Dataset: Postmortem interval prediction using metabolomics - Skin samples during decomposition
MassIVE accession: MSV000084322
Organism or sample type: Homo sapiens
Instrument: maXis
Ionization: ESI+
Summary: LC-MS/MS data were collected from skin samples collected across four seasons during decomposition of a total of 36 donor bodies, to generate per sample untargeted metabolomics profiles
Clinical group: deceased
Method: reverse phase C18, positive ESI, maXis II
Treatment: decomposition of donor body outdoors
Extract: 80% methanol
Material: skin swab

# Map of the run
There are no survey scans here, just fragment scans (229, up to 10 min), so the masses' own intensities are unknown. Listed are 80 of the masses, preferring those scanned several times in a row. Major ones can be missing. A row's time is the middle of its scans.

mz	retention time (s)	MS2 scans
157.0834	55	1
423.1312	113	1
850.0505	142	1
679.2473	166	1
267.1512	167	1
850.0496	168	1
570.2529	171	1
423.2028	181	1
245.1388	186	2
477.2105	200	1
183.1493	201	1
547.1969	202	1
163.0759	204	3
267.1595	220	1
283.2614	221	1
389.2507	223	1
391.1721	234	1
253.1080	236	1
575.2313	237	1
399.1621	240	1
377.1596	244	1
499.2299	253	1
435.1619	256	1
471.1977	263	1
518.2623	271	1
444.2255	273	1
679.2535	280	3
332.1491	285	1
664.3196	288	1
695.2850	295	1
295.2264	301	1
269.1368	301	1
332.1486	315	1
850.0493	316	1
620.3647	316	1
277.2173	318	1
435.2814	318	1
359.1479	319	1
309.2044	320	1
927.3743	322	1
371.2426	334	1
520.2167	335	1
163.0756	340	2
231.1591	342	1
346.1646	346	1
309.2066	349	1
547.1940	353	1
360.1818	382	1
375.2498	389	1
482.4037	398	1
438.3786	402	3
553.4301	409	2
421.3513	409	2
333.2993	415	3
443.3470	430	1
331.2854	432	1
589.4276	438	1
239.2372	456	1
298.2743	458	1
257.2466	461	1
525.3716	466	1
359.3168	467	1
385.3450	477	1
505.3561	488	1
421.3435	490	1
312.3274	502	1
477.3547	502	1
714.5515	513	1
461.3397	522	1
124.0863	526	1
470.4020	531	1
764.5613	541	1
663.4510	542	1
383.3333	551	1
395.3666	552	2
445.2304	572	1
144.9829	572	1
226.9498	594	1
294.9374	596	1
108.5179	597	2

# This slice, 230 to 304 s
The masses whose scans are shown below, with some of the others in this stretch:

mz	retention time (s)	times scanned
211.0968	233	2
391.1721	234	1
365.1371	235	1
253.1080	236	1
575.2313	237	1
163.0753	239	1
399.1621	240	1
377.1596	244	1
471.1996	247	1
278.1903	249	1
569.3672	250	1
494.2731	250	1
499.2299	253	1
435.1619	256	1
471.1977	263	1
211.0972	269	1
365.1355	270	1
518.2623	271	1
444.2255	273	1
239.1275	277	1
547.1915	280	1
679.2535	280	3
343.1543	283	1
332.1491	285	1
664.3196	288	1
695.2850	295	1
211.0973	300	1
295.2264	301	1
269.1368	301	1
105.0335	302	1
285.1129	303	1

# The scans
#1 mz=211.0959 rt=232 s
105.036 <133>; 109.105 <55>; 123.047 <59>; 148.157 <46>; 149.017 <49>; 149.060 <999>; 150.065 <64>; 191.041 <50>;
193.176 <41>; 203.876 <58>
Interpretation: Likely 2-(2-Hydroxyethoxy)ethyl benzoate, O=C(OCCOCCO)c1ccccc1 (C11H14O4, [M+H]+). Estimated probability 0.76. Likely class: Benzene and substituted derivatives. This scan alone may not settle the call.
Chance of each structure for C11H14O4 [M+H]+:
- 2-(2-Hydroxyethoxy)ethyl benzoate, O=C(OCCOCCO)c1ccccc1, p=0.76
- other, p=0.24
Assigned peaks:
- 149.060 = C9H9O2+ (*CCOC(=O)c1ccccc1)

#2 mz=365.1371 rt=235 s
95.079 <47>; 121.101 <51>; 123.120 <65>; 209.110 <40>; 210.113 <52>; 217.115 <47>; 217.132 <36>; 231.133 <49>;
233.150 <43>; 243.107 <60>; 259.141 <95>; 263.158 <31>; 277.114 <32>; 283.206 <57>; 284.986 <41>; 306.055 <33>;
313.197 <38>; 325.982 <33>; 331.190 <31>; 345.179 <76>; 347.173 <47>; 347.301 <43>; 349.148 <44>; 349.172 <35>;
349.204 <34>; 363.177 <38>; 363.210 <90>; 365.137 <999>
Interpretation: Best ion formula, uncertain: C20H22NaO5+. Another ion of the same compound would help confirm this.

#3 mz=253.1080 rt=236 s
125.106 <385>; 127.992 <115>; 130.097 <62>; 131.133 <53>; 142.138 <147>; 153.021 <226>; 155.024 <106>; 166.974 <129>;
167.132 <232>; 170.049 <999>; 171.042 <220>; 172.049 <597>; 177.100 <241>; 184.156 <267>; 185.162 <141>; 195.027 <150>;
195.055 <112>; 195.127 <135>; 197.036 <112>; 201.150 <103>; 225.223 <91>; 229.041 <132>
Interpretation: Formula candidates: C14H13N4O+, score 0.13.

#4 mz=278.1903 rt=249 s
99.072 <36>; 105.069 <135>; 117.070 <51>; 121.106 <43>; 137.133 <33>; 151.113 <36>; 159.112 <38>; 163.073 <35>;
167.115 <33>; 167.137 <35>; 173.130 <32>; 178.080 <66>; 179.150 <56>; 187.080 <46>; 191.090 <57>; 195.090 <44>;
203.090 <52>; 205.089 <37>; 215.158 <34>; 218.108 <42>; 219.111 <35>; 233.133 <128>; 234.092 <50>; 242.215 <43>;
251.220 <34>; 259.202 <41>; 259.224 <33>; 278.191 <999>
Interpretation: Best ion formula, uncertain: C20H24N+.

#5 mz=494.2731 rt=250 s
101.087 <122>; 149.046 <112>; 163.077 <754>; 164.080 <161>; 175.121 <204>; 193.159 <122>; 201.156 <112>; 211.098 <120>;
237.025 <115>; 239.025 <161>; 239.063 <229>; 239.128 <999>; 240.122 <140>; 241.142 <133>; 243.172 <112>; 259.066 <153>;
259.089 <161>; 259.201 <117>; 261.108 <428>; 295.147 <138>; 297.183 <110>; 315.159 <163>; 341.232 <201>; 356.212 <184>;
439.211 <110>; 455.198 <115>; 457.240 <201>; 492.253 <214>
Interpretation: Likely formula C13H18O4 ([2M+NH4]+, ion C26H40NO8+). Estimated probability 0.84. Likely class: Benzene and substituted derivatives. Another ion of the same compound would help confirm this.
Assigned peaks:
- 163.077 = C10H11O2+
- 193.159 = C13H21O+
- 211.098 = C11H15O4+
- 239.128 = C13H19O4+
- 240.122 = C12H18NO4+
- 241.142 = C13H21O4+
- 243.172 = C17H23O+
- 297.183 = C20H25O2+
- 315.159 = C19H23O4+
- 341.232 = C19H33O5+

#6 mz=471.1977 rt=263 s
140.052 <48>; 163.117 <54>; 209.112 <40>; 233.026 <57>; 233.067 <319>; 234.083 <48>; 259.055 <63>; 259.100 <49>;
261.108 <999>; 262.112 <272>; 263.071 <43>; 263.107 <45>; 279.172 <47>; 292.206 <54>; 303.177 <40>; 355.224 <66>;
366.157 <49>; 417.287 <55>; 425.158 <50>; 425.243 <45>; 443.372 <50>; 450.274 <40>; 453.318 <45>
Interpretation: Best ion formula, uncertain: C24H32NaO8+. Estimated probability 0.54.
Assigned peaks:
- 233.067 = C9H13O7+
- 261.108 = C13H18NaO4+
- 425.158 = C22H26NaO7+ (C2H6O lost)

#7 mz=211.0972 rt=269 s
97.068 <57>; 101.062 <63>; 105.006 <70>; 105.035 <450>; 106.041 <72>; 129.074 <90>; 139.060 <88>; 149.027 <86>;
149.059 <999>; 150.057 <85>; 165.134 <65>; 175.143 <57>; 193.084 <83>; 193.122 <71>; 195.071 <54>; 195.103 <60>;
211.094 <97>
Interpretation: Likely 2-(2-Hydroxyethoxy)ethyl benzoate, O=C(OCCOCCO)c1ccccc1 (C11H14O4, [M+H]+). Estimated probability 0.77. Likely class: Benzene and substituted derivatives. This scan alone may not settle the call.
Chance of each structure for C11H14O4 [M+H]+:
- 2-(2-Hydroxyethoxy)ethyl benzoate, O=C(OCCOCCO)c1ccccc1, p=0.77
- other, p=0.23
Assigned peaks:
- 105.035 = C7H5O+ benzoyl
- 149.059 = C9H9O2+ (*CCOC(=O)c1ccccc1)
- 193.084 = C11H13O3+ (H2O lost)

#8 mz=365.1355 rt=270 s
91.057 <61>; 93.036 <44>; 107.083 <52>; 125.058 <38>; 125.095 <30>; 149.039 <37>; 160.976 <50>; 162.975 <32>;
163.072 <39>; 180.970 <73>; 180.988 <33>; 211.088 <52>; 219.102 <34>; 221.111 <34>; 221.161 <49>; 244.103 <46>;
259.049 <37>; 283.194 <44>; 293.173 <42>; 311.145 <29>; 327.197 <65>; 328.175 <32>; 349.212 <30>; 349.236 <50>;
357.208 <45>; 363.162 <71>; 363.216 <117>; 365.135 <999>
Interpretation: Ion formula C20H22NaO5+; adduct and structure open. Another ion of the same compound would help confirm this.

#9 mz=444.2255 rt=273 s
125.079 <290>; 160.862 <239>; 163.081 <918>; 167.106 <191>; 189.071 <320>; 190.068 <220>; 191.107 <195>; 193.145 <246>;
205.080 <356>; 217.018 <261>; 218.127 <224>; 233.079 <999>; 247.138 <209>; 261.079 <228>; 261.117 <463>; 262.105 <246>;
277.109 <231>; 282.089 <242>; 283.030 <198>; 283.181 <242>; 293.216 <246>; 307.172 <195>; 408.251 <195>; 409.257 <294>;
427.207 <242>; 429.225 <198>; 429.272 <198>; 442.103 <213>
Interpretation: Losses from the precursor: HCl to 408.251.

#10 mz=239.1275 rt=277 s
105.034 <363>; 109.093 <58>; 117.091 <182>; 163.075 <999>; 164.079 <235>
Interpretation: Likely formula C13H18O4 ([M+H]+, ion C13H19O4+). This scan alone may not settle the call. Estimated probability 0.93.
Chance of each structure for C13H18O4 [M+H]+:
- 1-(2-hydroxypropoxy)propan-2-yl benzoate, CC(O)COCC(C)OC(=O)c1ccccc1, p=0.17
- 1-(1-hydroxypropan-2-yloxy)propan-2-yl benzoate, CC(CO)OCC(C)OC(=O)c1ccccc1, p=0.08
- 2-(2-hydroxypropoxy)propyl benzoate, CC(O)COC(C)COC(=O)c1ccccc1, p=0.08
- 3-(3-hydroxypropoxy)propyl benzoate, O=C(OCCCOCCCO)c1ccccc1, p=0.05
- 2-(1-hydroxypropan-2-yloxy)propyl benzoate, CC(CO)OC(C)COC(=O)c1ccccc1, p=0.04
- other, p=0.58
Assigned peaks:
- 105.034 = C7H5O+
- 117.091 = C6H13O2+
- 163.075 = C10H11O2+ (C3H8O2 lost)

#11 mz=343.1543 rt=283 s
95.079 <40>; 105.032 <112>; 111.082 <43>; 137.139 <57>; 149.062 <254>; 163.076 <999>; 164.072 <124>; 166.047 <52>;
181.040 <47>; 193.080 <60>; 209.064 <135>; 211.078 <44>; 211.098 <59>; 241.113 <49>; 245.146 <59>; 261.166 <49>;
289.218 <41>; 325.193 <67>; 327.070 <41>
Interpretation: Likely Di(propylene glycol) dibenzoate, CC(COCC(C)OC(=O)c1ccccc1)OC(=O)c1ccccc1 (C20H22O5, [M+H]+). Estimated probability 0.83.
Chance of each structure for C20H22O5 [M+H]+:
- Di(propylene glycol) dibenzoate, CC(COCC(C)OC(=O)c1ccccc1)OC(=O)c1ccccc1, p=0.83
- other, p=0.17
Assigned peaks:
- 111.082 = C7H11O+
- 163.076 = C10H11O2+ (*CC(C)OC(=O)c1ccccc1)
- 211.078 = C14H11O2+
- 211.098 = C11H15O4+

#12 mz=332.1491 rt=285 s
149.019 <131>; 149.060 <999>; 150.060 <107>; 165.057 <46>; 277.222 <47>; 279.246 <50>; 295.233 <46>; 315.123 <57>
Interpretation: Likely formula C18H18O5 ([M+NH4]+, ion C18H22NO5+). Estimated probability 0.71.
Chance of each structure for C18H18O5 [M+NH4]+:
- Diethylene glycol dibenzoate, O=C(OCCOCCOC(=O)c1ccccc1)c1ccccc1, p=0.37
- other, p=0.63
Assigned peaks:
- 149.060 = C9H9O2+
- 315.123 = C18H19O5+ (NH3 lost)

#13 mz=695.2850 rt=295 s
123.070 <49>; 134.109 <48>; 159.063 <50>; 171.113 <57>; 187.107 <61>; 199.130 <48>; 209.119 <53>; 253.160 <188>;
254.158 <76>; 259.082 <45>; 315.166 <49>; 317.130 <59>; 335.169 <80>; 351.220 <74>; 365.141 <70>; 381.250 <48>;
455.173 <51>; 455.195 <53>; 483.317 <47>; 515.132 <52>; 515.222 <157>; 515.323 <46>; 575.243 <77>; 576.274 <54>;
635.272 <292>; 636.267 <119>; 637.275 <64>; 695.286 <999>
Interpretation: Best ion formula, uncertain: C32H48NaO15+. The call may need more than this one scan. Estimated probability 0.63.
Assigned peaks:
- 159.063 = C5H12NaO4+
- 199.130 = C9H20NaO3+
- 209.119 = C12H17O3+
- 253.160 = C18H21O+
- 259.082 = C11H15O7+
- 315.166 = C12H27O9+
- 351.220 = C20H31O5+
- 381.250 = C18H37O8+
- 455.195 = C22H31O10+
- 515.132 = C20H28NaO14+
- 515.222 = C26H36NaO9+
- 695.286 = C32H48NaO15+ (precursor)

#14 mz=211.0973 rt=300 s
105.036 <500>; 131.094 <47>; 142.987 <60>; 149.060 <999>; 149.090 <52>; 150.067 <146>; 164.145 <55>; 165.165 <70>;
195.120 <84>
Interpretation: Likely 2-(2-Hydroxyethoxy)ethyl benzoate, O=C(OCCOCCO)c1ccccc1 (C11H14O4, [M+H]+). Estimated probability 0.77. Likely class: Benzene and substituted derivatives. This scan alone may not settle the call.
Chance of each structure for C11H14O4 [M+H]+:
- 2-(2-Hydroxyethoxy)ethyl benzoate, O=C(OCCOCCO)c1ccccc1, p=0.77
- other, p=0.23
Assigned peaks:
- 149.060 = C9H9O2+ (*CCOC(=O)c1ccccc1)

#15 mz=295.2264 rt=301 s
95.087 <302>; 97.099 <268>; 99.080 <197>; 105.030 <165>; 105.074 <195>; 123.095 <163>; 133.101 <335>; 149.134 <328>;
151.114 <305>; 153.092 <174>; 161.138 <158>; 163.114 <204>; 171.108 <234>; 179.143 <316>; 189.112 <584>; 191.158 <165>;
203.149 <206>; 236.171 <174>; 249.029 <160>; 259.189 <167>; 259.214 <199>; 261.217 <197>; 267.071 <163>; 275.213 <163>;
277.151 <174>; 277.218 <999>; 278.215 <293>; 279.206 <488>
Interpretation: Losses from the precursor: H2O to 277.218. Low-mass fragments fit 95.087 C7H11+.

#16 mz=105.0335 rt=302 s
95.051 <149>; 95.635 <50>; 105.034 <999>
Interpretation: Ion formula C7H5O+; adduct and structure open. May be an in-source fragment.

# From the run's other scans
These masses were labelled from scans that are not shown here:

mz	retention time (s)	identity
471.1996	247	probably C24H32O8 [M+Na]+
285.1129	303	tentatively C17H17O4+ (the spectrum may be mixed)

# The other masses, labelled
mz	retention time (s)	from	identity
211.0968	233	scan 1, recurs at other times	likely 2-(2-Hydroxyethoxy)ethyl benzoate, C11H14O4 [M+H]+, usually a lab contaminant (perhaps background, or a peak's tail)
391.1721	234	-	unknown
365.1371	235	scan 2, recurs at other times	tentatively C20H22NaO5+ (perhaps background, or a peak's tail)
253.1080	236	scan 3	unknown
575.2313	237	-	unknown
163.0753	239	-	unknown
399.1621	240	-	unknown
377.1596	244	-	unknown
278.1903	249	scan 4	tentatively C20H24N+
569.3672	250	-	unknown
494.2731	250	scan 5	probably C13H18O4 [2M+NH4]+
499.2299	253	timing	probably [2M+Na]+ of the molecule that gives 494.2731 (C13H18O4)
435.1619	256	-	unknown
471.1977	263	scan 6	tentatively C24H32NaO8+
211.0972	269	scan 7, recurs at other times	likely 2-(2-Hydroxyethoxy)ethyl benzoate, C11H14O4 [M+H]+, usually a lab contaminant (perhaps background, or a peak's tail)
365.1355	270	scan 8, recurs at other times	probably C20H22NaO5+ (perhaps background, or a peak's tail)
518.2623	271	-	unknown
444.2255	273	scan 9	unknown
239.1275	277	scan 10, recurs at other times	probably C13H18O4 [M+H]+ (perhaps background, or a peak's tail)
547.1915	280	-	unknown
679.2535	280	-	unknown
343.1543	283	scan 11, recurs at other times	likely Di(propylene glycol) dibenzoate, C20H22O5 [M+H]+, usually a lab contaminant (perhaps background, or a peak's tail)
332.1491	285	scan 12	probably C18H18O5 [M+NH4]+
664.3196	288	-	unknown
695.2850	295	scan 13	tentatively C32H48NaO15+
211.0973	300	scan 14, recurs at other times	likely 2-(2-Hydroxyethoxy)ethyl benzoate, C11H14O4 [M+H]+, usually a lab contaminant (perhaps background, or a peak's tail)
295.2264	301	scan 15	unknown
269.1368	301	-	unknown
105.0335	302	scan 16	probably C7H5O+

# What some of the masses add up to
- At 250 s, 2 masses probably come from one molecule, C13H18O4: 494.2731 [2M+NH4]+ and 499.2299 [2M+Na]+.